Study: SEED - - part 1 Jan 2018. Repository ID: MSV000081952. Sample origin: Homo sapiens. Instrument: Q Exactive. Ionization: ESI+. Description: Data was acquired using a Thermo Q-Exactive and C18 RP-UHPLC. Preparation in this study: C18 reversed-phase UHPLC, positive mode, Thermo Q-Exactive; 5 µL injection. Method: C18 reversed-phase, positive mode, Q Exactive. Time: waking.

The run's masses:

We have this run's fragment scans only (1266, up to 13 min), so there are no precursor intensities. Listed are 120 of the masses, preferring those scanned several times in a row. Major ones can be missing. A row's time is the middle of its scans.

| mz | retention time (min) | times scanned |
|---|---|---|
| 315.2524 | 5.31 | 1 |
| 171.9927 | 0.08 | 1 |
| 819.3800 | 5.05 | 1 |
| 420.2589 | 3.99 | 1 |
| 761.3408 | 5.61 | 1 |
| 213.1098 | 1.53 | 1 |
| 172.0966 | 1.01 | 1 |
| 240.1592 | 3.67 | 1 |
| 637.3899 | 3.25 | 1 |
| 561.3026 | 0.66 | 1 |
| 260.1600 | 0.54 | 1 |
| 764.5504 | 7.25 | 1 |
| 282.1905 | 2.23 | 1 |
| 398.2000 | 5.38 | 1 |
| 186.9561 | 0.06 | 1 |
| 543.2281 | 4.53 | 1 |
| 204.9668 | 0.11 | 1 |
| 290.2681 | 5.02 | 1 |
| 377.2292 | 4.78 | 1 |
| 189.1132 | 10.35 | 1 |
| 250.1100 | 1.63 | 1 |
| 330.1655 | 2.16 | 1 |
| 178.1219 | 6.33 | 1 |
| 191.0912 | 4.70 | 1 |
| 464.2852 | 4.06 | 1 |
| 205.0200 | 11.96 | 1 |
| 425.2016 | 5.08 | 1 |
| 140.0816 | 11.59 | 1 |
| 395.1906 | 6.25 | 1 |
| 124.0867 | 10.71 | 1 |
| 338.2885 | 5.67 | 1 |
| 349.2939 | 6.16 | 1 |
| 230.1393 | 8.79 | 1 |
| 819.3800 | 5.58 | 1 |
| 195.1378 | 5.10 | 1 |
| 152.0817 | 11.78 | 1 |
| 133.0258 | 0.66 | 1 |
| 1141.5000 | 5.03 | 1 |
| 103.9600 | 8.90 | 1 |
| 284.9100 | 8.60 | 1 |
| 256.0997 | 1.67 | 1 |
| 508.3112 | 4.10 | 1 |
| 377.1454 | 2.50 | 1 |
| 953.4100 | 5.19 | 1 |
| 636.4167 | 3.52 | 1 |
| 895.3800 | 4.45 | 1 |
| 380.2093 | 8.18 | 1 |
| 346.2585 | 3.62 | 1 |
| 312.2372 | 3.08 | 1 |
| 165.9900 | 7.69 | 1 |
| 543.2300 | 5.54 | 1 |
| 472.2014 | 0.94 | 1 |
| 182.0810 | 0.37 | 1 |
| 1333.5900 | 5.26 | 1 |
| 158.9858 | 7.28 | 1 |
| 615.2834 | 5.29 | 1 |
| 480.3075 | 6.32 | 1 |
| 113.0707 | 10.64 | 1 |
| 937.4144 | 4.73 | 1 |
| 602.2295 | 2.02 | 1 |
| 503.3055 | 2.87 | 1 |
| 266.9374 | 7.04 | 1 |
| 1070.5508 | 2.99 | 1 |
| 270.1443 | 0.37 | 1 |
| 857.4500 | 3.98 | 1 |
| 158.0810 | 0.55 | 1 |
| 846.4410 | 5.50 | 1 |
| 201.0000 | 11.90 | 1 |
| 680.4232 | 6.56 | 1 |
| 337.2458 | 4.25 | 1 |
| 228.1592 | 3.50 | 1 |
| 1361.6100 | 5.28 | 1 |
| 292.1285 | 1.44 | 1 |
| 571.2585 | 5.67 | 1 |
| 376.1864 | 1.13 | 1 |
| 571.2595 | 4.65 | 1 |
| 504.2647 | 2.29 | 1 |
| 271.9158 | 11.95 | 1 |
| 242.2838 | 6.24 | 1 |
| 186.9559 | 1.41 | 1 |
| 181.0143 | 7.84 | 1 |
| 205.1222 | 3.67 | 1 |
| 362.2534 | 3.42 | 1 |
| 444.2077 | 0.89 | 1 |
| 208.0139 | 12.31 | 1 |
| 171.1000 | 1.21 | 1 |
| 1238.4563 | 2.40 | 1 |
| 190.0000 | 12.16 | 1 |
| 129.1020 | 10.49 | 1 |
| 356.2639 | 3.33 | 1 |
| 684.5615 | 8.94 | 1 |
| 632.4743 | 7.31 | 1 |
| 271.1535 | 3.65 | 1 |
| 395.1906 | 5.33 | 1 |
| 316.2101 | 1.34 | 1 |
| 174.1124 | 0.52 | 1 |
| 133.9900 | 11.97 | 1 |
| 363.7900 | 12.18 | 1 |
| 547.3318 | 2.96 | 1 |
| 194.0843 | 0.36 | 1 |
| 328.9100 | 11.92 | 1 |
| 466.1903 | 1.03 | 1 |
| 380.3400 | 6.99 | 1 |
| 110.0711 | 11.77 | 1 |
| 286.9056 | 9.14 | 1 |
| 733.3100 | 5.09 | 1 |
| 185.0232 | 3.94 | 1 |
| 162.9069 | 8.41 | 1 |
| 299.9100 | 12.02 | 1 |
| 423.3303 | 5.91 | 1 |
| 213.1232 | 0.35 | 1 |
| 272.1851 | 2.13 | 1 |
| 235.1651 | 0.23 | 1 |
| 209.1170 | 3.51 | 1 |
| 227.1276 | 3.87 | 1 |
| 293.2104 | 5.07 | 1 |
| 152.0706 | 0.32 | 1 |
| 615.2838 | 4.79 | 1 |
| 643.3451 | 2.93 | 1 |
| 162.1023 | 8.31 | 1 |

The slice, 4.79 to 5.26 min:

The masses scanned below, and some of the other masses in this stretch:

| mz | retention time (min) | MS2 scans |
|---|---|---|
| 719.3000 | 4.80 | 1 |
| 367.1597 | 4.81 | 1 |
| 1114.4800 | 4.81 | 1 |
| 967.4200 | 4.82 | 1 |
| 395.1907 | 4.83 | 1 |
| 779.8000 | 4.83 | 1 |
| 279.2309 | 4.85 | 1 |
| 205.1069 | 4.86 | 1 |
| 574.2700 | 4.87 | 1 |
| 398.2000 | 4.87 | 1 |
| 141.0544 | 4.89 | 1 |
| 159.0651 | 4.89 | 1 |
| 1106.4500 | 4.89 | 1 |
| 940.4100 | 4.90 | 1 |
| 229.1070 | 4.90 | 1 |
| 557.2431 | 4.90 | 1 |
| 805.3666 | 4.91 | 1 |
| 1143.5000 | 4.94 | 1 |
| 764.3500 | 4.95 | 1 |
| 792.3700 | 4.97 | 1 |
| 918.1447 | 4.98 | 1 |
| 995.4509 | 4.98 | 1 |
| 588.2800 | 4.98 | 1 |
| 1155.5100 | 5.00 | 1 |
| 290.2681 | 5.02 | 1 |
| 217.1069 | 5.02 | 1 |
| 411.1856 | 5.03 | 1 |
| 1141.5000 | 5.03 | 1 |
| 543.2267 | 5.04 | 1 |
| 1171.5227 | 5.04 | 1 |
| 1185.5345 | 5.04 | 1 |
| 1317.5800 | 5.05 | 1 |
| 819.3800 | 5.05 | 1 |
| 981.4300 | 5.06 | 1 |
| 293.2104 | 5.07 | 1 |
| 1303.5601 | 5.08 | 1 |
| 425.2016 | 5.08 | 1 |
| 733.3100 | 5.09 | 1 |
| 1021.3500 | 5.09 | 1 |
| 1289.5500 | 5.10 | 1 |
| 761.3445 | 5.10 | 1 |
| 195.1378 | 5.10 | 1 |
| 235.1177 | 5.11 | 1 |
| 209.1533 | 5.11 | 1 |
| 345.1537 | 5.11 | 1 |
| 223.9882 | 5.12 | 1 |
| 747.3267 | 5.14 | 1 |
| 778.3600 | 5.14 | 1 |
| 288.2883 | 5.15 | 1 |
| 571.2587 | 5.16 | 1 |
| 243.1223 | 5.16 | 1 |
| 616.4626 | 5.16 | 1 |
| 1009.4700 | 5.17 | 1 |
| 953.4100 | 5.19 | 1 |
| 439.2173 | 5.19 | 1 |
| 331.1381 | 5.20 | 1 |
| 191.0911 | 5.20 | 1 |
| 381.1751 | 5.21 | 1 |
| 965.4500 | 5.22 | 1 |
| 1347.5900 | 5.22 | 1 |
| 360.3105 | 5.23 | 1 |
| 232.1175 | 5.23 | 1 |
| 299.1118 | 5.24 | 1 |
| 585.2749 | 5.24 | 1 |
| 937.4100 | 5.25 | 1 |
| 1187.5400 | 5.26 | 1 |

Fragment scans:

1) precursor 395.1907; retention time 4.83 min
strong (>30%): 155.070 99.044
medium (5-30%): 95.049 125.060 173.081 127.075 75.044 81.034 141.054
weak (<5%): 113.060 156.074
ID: C17H31O10+; most likely C17H30O10 as [M+H]+. No structure assigned.
Structure candidates for C17H30O10 [M+H]+, most likely first: COCC1OC(OC2C3COC(O3)C(OC)C2OC)C(OC)C(OC)C1O (in silico) 10%; COCC1OC(OC2C3COC(O3)C(O)C2OC)C(OC)C(OC)C1OC (in silico) 3%; COCC1OC(OC2C=C(OC)C(O)OC2CO)C(OC)C(OC)C1OC 3%; COCC1OC(OC2C3COC(O3)C(OC)C2OC)C(O)C(OC)C1OC (in silico) 3%; other 81%
Peak formulas, by exact mass: 173.081: C8H13O4+; 155.070: C8H11O3+; 141.054: C7H9O3+; 127.075: C7H11O2+; 125.060: C7H9O2+; 113.060: C6H9O2+; 99.044: C5H7O2+; 95.049: C6H7O+; 81.034: C5H5O+; 75.044: C3H7O2+

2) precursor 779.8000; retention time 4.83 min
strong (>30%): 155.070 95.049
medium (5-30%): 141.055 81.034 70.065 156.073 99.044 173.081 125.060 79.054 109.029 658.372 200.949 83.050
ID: Low-mass fragments fit 155.070 C8H11O3+, 141.055 C7H9O3+, 125.060 C7H9O2+, 109.029 C6H5O2+, 99.044 C5H7O2+, 95.049 C6H7O+, 83.050 C5H7O+, 81.034 C5H5O+, 79.054 C6H7+, 70.065 C4H8N+. No formula scored well. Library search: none.

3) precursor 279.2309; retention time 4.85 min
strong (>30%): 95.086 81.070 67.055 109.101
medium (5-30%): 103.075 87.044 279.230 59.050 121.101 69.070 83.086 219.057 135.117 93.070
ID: Composition C18H31O2+; not identified further. Likely class: Fatty Acyls.
Peak formulas, by exact mass: 279.230: precursor; 135.117: C10H15+; 121.101: C9H13+; 109.101: C8H13+; 103.075: C5H11O2+; 95.086: C7H11+; 93.070: C7H9+; 87.044: C4H7O2+; 83.086: C6H11+; 81.070: C6H9+; 69.070: C5H9+; 67.055: C5H7+; 59.050: C3H7O+

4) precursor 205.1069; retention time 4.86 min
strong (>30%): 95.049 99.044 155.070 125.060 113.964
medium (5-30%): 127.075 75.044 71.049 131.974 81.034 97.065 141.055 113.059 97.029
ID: Composition C9H17O5+; not identified further.
Peak formulas, by exact mass: 155.070: C8H11O3+; 141.055: C7H9O3+; 127.075: C7H11O2+ (loss of C2H6O3); 125.060: C7H9O2+; 113.059: C6H9O2+ (loss of C3H8O3); 99.044: C5H7O2+; 97.065: C6H9O+; 97.029: C5H5O2+; 95.049: C6H7O+; 81.034: C5H5O+; 75.044: C3H7O2+; 71.049: C4H7O+

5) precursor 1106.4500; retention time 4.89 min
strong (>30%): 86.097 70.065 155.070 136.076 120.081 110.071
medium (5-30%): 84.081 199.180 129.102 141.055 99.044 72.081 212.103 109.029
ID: Low-mass fragments fit 155.070 C8H11O3+, 141.055 C7H9O3+, 136.076 C8H10NO+, 129.102 C6H13N2O+, 120.081 C8H10N+, 109.029 C6H5O2+, 99.044 C5H7O2+, 86.097 C5H12N+, 84.081 C5H10N+, 72.081 C4H10N+, 70.065 C4H8N+. Often a marker: 136.076 (tyrosine immonium), 120.081 (phenylalanine immonium), 86.097 (leucine or isoleucine immonium); isomers are possible. No formula scored well. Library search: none.

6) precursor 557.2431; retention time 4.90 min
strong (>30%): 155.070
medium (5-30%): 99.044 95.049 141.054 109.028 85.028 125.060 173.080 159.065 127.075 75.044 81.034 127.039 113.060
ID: Composition C23H41O15+; not identified further.
Peak formulas, by exact mass: 173.080: C8H13O4+; 159.065: C7H11O4+; 155.070: C8H11O3+; 141.054: C7H9O3+; 127.075: C7H11O2+; 127.039: C6H7O3+; 125.060: C7H9O2+; 113.060: C6H9O2+; 109.028: C6H5O2+; 99.044: C5H7O2+; 95.049: C6H7O+; 85.028: C4H5O2+; 81.034: C5H5O+; 75.044: C3H7O2+

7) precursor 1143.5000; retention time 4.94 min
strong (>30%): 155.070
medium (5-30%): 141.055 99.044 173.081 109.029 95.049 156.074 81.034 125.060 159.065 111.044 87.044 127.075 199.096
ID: Low-mass fragments fit 155.070 C8H11O3+, 141.055 C7H9O3+, 127.075 C7H11O2+, 125.060 C7H9O2+, 111.044 C6H7O2+, 109.029 C6H5O2+, 99.044 C5H7O2+, 87.044 C4H7O2+, 81.034 C5H5O+. No formula scored well. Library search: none.

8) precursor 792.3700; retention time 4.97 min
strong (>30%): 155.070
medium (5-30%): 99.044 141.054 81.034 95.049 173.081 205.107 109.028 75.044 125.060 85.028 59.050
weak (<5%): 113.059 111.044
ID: Low-mass fragments fit 155.070 C8H11O3+, 125.060 C7H9O2+, 109.028 C6H5O2+, 99.044 C5H7O2+, 95.049 C6H7O+, 85.028 C4H5O2+, 81.034 C5H5O+, 75.044 C3H7O2+, 59.050 C3H7O+. No formula scored well. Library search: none.

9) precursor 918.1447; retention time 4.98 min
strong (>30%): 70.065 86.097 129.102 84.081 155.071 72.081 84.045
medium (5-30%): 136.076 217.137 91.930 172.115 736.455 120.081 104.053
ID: Low-mass fragments fit 155.071 C8H11O3+, 136.076 C8H10NO+, 129.102 C6H13N2O+, 120.081 C8H10N+, 86.097 C5H12N+, 84.081 C5H10N+, 84.045 C4H6NO+, 72.081 C4H10N+, 70.065 C4H8N+. Often a marker: 136.076 (tyrosine immonium), 86.097 (leucine or isoleucine immonium), 84.081 (lysine or pipecolate immonium); isomers are possible. No formula scored well. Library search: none.

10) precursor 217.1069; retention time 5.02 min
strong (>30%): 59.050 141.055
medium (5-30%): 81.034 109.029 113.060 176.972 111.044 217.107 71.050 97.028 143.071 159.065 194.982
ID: Composition C10H17O5+; not identified further.
Peak formulas, by exact mass: 217.107: precursor; 159.065: C7H11O4+ (loss of C3H6O); 143.071: C7H11O3+ (loss of C3H6O2); 141.055: C7H9O3+ (loss of C3H8O2); 113.060: C6H9O2+; 111.044: C6H7O2+; 109.029: C6H5O2+; 97.028: C5H5O2+; 81.034: C5H5O+; 71.050: C4H7O+; 59.050: C3H7O+

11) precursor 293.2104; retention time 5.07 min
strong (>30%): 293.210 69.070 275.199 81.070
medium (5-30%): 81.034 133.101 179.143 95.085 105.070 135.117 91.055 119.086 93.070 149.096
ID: Composition C18H29O3+; not identified further. Likely class: Fatty Acyls.
Peak formulas, by exact mass: 293.210: precursor; 275.199: C18H27O2+ (loss of H2O); 179.143: C12H19O+; 149.096: C10H13O+; 135.117: C10H15+; 133.101: C10H13+; 119.086: C9H11+; 105.070: C8H9+; 95.085: C7H11+; 93.070: C7H9+; 91.055: C7H7+; 81.070: C6H9+; 81.034: C5H5O+; 69.070: C5H9+

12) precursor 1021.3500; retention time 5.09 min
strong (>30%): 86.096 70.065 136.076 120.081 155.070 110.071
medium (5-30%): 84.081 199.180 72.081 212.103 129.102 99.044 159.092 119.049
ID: Low-mass fragments fit 155.070 C8H11O3+, 136.076 C8H10NO+, 129.102 C6H13N2O+, 120.081 C8H10N+, 99.044 C5H7O2+, 86.096 C5H12N+, 84.081 C5H10N+, 72.081 C4H10N+, 70.065 C4H8N+. Often a marker: 136.076 (tyrosine immonium), 120.081 (phenylalanine immonium), 86.096 (leucine or isoleucine immonium); isomers are possible. No formula scored well. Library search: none.

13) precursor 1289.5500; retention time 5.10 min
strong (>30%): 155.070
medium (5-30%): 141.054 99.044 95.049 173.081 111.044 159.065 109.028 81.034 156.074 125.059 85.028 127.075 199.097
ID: Low-mass fragments fit 155.070 C8H11O3+, 141.054 C7H9O3+, 127.075 C7H11O2+, 109.028 C6H5O2+, 99.044 C5H7O2+, 95.049 C6H7O+, 85.028 C4H5O2+, 81.034 C5H5O+. No formula scored well. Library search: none.

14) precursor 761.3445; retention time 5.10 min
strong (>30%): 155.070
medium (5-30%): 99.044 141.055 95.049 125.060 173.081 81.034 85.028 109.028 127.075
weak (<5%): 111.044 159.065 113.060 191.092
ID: Low-mass fragments fit 155.070 C8H11O3+, 141.055 C7H9O3+, 127.075 C7H11O2+, 125.060 C7H9O2+, 109.028 C6H5O2+, 99.044 C5H7O2+, 95.049 C6H7O+, 85.028 C4H5O2+, 81.034 C5H5O+. No formula scored well. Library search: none.

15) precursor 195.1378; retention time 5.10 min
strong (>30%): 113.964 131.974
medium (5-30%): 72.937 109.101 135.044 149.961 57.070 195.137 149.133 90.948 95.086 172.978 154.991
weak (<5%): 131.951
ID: Best ion formula, uncertain: C12H19O2+. Some main peaks are unassigned, so the spectrum may be mixed.

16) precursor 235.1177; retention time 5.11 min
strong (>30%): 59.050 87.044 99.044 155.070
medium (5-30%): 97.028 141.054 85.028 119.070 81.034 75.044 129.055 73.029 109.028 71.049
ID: Composition C10H19O6+; not identified further.
Peak formulas, by exact mass: 155.070: C8H11O3+; 141.054: C7H9O3+; 129.055: C6H9O3+; 119.070: C5H11O3+; 109.028: C6H5O2+; 99.044: C5H7O2+; 97.028: C5H5O2+; 87.044: C4H7O2+; 85.028: C4H5O2+; 81.034: C5H5O+; 75.044: C3H7O2+; 73.029: C3H5O2+; 71.049: C4H7O+; 59.050: C3H7O+

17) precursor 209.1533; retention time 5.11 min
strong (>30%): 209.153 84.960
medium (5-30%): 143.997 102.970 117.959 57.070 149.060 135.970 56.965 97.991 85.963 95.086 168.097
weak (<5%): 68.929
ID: Best ion formula, uncertain: C13H21O2+. This spectrum alone may not be enough to confirm it. Some main peaks are unassigned, so the spectrum may be mixed.

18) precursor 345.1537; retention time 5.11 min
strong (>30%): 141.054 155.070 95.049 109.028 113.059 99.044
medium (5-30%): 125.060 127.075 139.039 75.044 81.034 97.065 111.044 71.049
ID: Composition C16H25O8+; not identified further.
Peak formulas, by exact mass: 155.070: C8H11O3+; 141.054: C7H9O3+; 139.039: C7H7O3+; 127.075: C7H11O2+; 125.060: C7H9O2+; 113.059: C6H9O2+; 111.044: C6H7O2+; 109.028: C6H5O2+; 99.044: C5H7O2+; 97.065: C6H9O+; 95.049: C6H7O+; 81.034: C5H5O+; 75.044: C3H7O2+; 71.049: C4H7O+

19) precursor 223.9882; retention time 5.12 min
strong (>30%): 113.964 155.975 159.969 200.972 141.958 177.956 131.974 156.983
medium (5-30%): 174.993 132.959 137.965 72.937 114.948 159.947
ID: Reads as inorganic or metal-containing ion.

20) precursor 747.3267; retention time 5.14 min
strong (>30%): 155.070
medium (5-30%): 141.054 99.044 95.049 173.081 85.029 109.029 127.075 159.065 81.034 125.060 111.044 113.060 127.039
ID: Best ion formula, uncertain: C31H55O20+. This ion alone may not settle the call.
Peak formulas, by exact mass: 173.081: C8H13O4+; 159.065: C7H11O4+; 155.070: C8H11O3+; 141.054: C7H9O3+; 127.075: C7H11O2+; 127.039: C6H7O3+; 125.060: C7H9O2+; 113.060: C6H9O2+; 111.044: C6H7O2+; 109.029: C6H5O2+; 99.044: C5H7O2+; 95.049: C6H7O+; 85.029: C4H5O2+; 81.034: C5H5O+

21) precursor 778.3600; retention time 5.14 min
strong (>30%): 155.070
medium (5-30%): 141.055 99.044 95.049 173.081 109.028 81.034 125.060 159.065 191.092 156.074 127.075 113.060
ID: Low-mass fragments fit 155.070 C8H11O3+, 141.055 C7H9O3+, 125.060 C7H9O2+, 113.060 C6H9O2+, 99.044 C5H7O2+, 95.049 C6H7O+, 81.034 C5H5O+. No formula scored well. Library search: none.

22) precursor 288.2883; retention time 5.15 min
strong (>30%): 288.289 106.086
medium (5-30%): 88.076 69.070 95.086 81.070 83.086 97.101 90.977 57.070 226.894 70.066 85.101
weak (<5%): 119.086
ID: Composition C17H38NO2+; not identified further. This scan alone may not settle the call.
Peak formulas, by exact mass: 288.289: precursor; 97.101: C7H13+; 95.086: C7H11+; 85.101: C6H13+; 83.086: C6H11+; 81.070: C6H9+; 69.070: C5H9+; 57.070: C4H9+

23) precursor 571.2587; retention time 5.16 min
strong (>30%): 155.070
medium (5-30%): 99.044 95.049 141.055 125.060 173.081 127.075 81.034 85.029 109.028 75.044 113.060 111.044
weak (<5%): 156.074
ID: Best ion formula, uncertain: C24H43O15+.
Peak formulas, by exact mass: 173.081: C8H13O4+; 155.070: C8H11O3+; 141.055: C7H9O3+; 127.075: C7H11O2+; 125.060: C7H9O2+; 113.060: C6H9O2+; 111.044: C6H7O2+; 109.028: C6H5O2+; 99.044: C5H7O2+; 95.049: C6H7O+; 85.029: C4H5O2+; 81.034: C5H5O+; 75.044: C3H7O2+

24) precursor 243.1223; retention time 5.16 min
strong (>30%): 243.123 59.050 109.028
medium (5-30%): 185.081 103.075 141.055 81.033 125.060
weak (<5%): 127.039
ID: Composition C12H19O5+; not identified further.
Peak formulas, by exact mass: 243.123: precursor; 185.081: C9H13O4+ (loss of C3H6O); 141.055: C7H9O3+; 127.039: C6H7O3+; 125.060: C7H9O2+; 109.028: C6H5O2+; 103.075: C5H11O2+; 81.033: C5H5O+; 59.050: C3H7O+

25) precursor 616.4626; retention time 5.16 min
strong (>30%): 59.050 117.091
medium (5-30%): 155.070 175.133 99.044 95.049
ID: [M+NH4]+ of C30H62O11, probably PPG (10), CC(O)COC(C)COC(C)COC(C)COC(C)COC(C)COC(C)COC(C)COC(C)COC(C)CO. Likely class: Organooxygen compounds.
Structure candidates for C30H62O11 [M+NH4]+, most likely first: PPG (10), CC(O)COC(C)COC(C)COC(C)COC(C)COC(C)COC(C)COC(C)COC(C)COC(C)CO 78%; CC(O)COC(C)COC(C)COC(C)COC(C)COCC(C)OCC(C)OCC(C)OCC(C)OCC(C)O 6%; other 16%
Peak formulas, by exact mass: 175.133: C9H19O3+; 155.070: C8H11O3+; 117.091: C6H13O2+; 99.044: C5H7O2+; 95.049: C6H7O+; 59.050: C3H7O+

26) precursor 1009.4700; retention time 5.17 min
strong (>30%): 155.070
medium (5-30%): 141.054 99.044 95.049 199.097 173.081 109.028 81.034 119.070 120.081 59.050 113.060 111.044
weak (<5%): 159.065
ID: Low-mass fragments fit 155.070 C8H11O3+, 141.054 C7H9O3+, 120.081 C8H10N+, 119.070 C5H11O3+, 113.060 C6H9O2+, 111.044 C6H7O2+, 109.028 C6H5O2+, 99.044 C5H7O2+, 95.049 C6H7O+, 81.034 C5H5O+, 59.050 C3H7O+. No formula scored well. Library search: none.

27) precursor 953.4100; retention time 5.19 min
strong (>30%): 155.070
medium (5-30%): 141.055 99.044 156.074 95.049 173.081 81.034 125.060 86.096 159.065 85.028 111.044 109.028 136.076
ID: Low-mass fragments fit 155.070 C8H11O3+, 141.055 C7H9O3+, 136.076 C8H10NO+, 125.060 C7H9O2+, 111.044 C6H7O2+, 109.028 C6H5O2+, 99.044 C5H7O2+, 95.049 C6H7O+, 86.096 C5H12N+, 85.028 C4H5O2+, 81.034 C5H5O+. No formula scored well. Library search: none.

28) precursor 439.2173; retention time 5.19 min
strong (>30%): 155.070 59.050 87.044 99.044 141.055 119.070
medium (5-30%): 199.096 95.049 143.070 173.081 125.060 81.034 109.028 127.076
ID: Best ion formula, uncertain: C19H35O11+.
Peak formulas, by exact mass: 199.096: C10H15O4+; 173.081: C8H13O4+; 155.070: C8H11O3+; 143.070: C7H11O3+; 141.055: C7H9O3+; 127.076: C7H11O2+; 125.060: C7H9O2+; 119.070: C5H11O3+; 109.028: C6H5O2+; 99.044: C5H7O2+; 95.049: C6H7O+; 87.044: C4H7O2+; 81.034: C5H5O+; 59.050: C3H7O+

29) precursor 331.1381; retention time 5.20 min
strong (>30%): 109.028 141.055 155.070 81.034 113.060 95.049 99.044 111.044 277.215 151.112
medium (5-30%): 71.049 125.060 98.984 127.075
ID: Best ion formula, uncertain: C15H23O8+.
Peak formulas, by exact mass: 155.070: C8H11O3+; 151.112: C10H15O+; 141.055: C7H9O3+; 127.075: C7H11O2+; 125.060: C7H9O2+; 113.060: C6H9O2+; 111.044: C6H7O2+; 109.028: C6H5O2+; 99.044: C5H7O2+; 95.049: C6H7O+; 81.034: C5H5O+; 71.049: C4H7O+

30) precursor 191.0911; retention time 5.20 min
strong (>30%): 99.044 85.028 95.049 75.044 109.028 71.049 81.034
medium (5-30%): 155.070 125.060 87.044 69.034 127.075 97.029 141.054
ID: Composition C8H15O5+; not identified further.
Structure candidates, most likely first: 2,3-dimethoxy-6,8-dioxabicyclo[3.2.1]octan-4-ol, COC1C2COC(O2)C(O)C1OC as [M+H]+ 10%; COCC1OC(O)C(OC)C(O)C1O as [M+H-H2O]+ 9%; other 81%
Peak formulas, by exact mass: 155.070: C8H11O3+ (loss of 2 H2O); 141.054: C7H9O3+; 127.075: C7H11O2+ (loss of CH2O2 + H2O); 125.060: C7H9O2+; 109.028: C6H5O2+; 99.044: C5H7O2+ (loss of C3H8O3); 97.029: C5H5O2+; 95.049: C6H7O+; 87.044: C4H7O2+; 85.028: C4H5O2+; 81.034: C5H5O+; 75.044: C3H7O2+; 71.049: C4H7O+; 69.034: C4H5O+

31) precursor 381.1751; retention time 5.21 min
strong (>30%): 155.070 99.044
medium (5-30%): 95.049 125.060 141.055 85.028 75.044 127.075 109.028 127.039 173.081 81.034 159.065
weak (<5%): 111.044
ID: Composition C16H29O10+; not identified further.
Peak formulas, by exact mass: 173.081: C8H13O4+; 159.065: C7H11O4+; 155.070: C8H11O3+; 141.055: C7H9O3+; 127.075: C7H11O2+; 127.039: C6H7O3+; 125.060: C7H9O2+; 111.044: C6H7O2+; 109.028: C6H5O2+; 99.044: C5H7O2+; 95.049: C6H7O+; 85.028: C4H5O2+; 81.034: C5H5O+; 75.044: C3H7O2+

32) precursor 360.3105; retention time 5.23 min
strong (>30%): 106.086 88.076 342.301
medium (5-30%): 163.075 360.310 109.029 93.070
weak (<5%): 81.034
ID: C20H42NO4+; most likely C20H41NO4 as [M+H]+. No structure assigned. Likely class: Fatty Acyls.
Structure candidates for C20H41NO4 [M+H]+, most likely first: 16-hydroxy-N,N-bis(2-hydroxyethyl)hexadecanamide, O=C(CCCCCCCCCCCCCCCO)N(CCO)CCO 51%; other 49%
Peak formulas, by exact mass: 360.310: precursor; 342.301: C20H40NO3+ (loss of H2O); 109.029: C6H5O2+; 106.086: C4H12NO2+; 93.070: C7H9+; 88.076: C4H10NO+; 81.034: C5H5O+

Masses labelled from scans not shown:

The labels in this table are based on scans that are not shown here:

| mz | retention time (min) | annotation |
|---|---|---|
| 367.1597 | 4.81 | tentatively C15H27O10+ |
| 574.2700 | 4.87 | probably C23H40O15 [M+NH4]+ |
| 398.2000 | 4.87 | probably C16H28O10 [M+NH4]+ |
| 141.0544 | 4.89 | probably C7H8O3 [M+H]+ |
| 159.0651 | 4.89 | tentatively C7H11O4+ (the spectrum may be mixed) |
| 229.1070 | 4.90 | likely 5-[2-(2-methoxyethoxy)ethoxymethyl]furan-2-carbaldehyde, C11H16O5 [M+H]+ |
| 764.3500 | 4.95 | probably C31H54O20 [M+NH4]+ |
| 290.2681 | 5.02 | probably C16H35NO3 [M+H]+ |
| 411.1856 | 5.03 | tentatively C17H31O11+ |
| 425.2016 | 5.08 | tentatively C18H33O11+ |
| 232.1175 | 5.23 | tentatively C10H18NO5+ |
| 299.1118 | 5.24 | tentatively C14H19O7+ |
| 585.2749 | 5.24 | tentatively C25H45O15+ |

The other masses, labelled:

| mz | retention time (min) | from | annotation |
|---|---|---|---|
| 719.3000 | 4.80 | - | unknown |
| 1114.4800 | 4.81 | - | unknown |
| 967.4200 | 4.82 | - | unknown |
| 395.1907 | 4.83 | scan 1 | probably C17H30O10 [M+H]+ |
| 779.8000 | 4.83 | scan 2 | unknown |
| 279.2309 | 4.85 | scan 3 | C18H31O2+ |
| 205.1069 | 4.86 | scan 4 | C9H17O5+ |
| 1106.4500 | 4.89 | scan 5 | unknown |
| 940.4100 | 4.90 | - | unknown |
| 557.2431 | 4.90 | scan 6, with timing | probably [M+H]+ of the molecule that gives 574.2700 (C23H40O15) |
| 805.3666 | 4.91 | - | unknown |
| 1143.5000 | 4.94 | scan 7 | unknown |
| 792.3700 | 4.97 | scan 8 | unknown |
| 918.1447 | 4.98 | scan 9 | unknown |
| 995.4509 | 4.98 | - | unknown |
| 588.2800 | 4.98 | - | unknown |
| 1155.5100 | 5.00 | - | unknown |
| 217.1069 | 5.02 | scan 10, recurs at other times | C10H17O5+ (perhaps background, or a peak's tail) |
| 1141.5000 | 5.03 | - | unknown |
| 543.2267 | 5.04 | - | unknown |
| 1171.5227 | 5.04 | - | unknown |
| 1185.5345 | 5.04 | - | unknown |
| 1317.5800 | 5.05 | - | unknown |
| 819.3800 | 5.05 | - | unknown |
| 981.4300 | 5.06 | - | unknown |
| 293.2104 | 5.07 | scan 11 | C18H29O3+ |
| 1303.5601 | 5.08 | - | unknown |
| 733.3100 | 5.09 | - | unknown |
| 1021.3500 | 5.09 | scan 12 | unknown |
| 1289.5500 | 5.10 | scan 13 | unknown |
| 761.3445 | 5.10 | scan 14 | unknown |
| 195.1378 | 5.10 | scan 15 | tentatively C12H19O2+ (the spectrum may be mixed) |
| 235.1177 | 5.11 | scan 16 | C10H19O6+ |
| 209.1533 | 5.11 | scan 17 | tentatively C13H21O2+ (the spectrum may be mixed) |
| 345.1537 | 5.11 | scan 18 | C16H25O8+ |
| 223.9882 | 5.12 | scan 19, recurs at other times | probably an inorganic or metal-containing ion (perhaps background, or a peak's tail) |
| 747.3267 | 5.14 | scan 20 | tentatively C31H55O20+ |
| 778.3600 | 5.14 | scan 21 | unknown |
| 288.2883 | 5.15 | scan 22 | probably C17H38NO2+ |
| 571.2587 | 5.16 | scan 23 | tentatively C24H43O15+ |
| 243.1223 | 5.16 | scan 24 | C12H19O5+ |
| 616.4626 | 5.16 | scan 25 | likely PPG (10), C30H62O11 [M+NH4]+, usually a lab contaminant |
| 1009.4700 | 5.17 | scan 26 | unknown |
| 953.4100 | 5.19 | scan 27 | unknown |
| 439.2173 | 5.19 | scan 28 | tentatively C19H35O11+ |
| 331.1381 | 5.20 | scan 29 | tentatively C15H23O8+ |
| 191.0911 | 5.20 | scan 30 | C8H15O5+ |
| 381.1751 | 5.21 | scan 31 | C16H29O10+ |
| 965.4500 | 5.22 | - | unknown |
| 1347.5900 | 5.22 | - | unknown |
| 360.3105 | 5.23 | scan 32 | probably C20H41NO4 [M+H]+ |
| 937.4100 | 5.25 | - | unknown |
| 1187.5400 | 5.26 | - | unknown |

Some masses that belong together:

- At 4.87 min, 2 masses probably come from one molecule, C23H40O15: 574.2700 [M+NH4]+ and 557.2431 [M+H]+.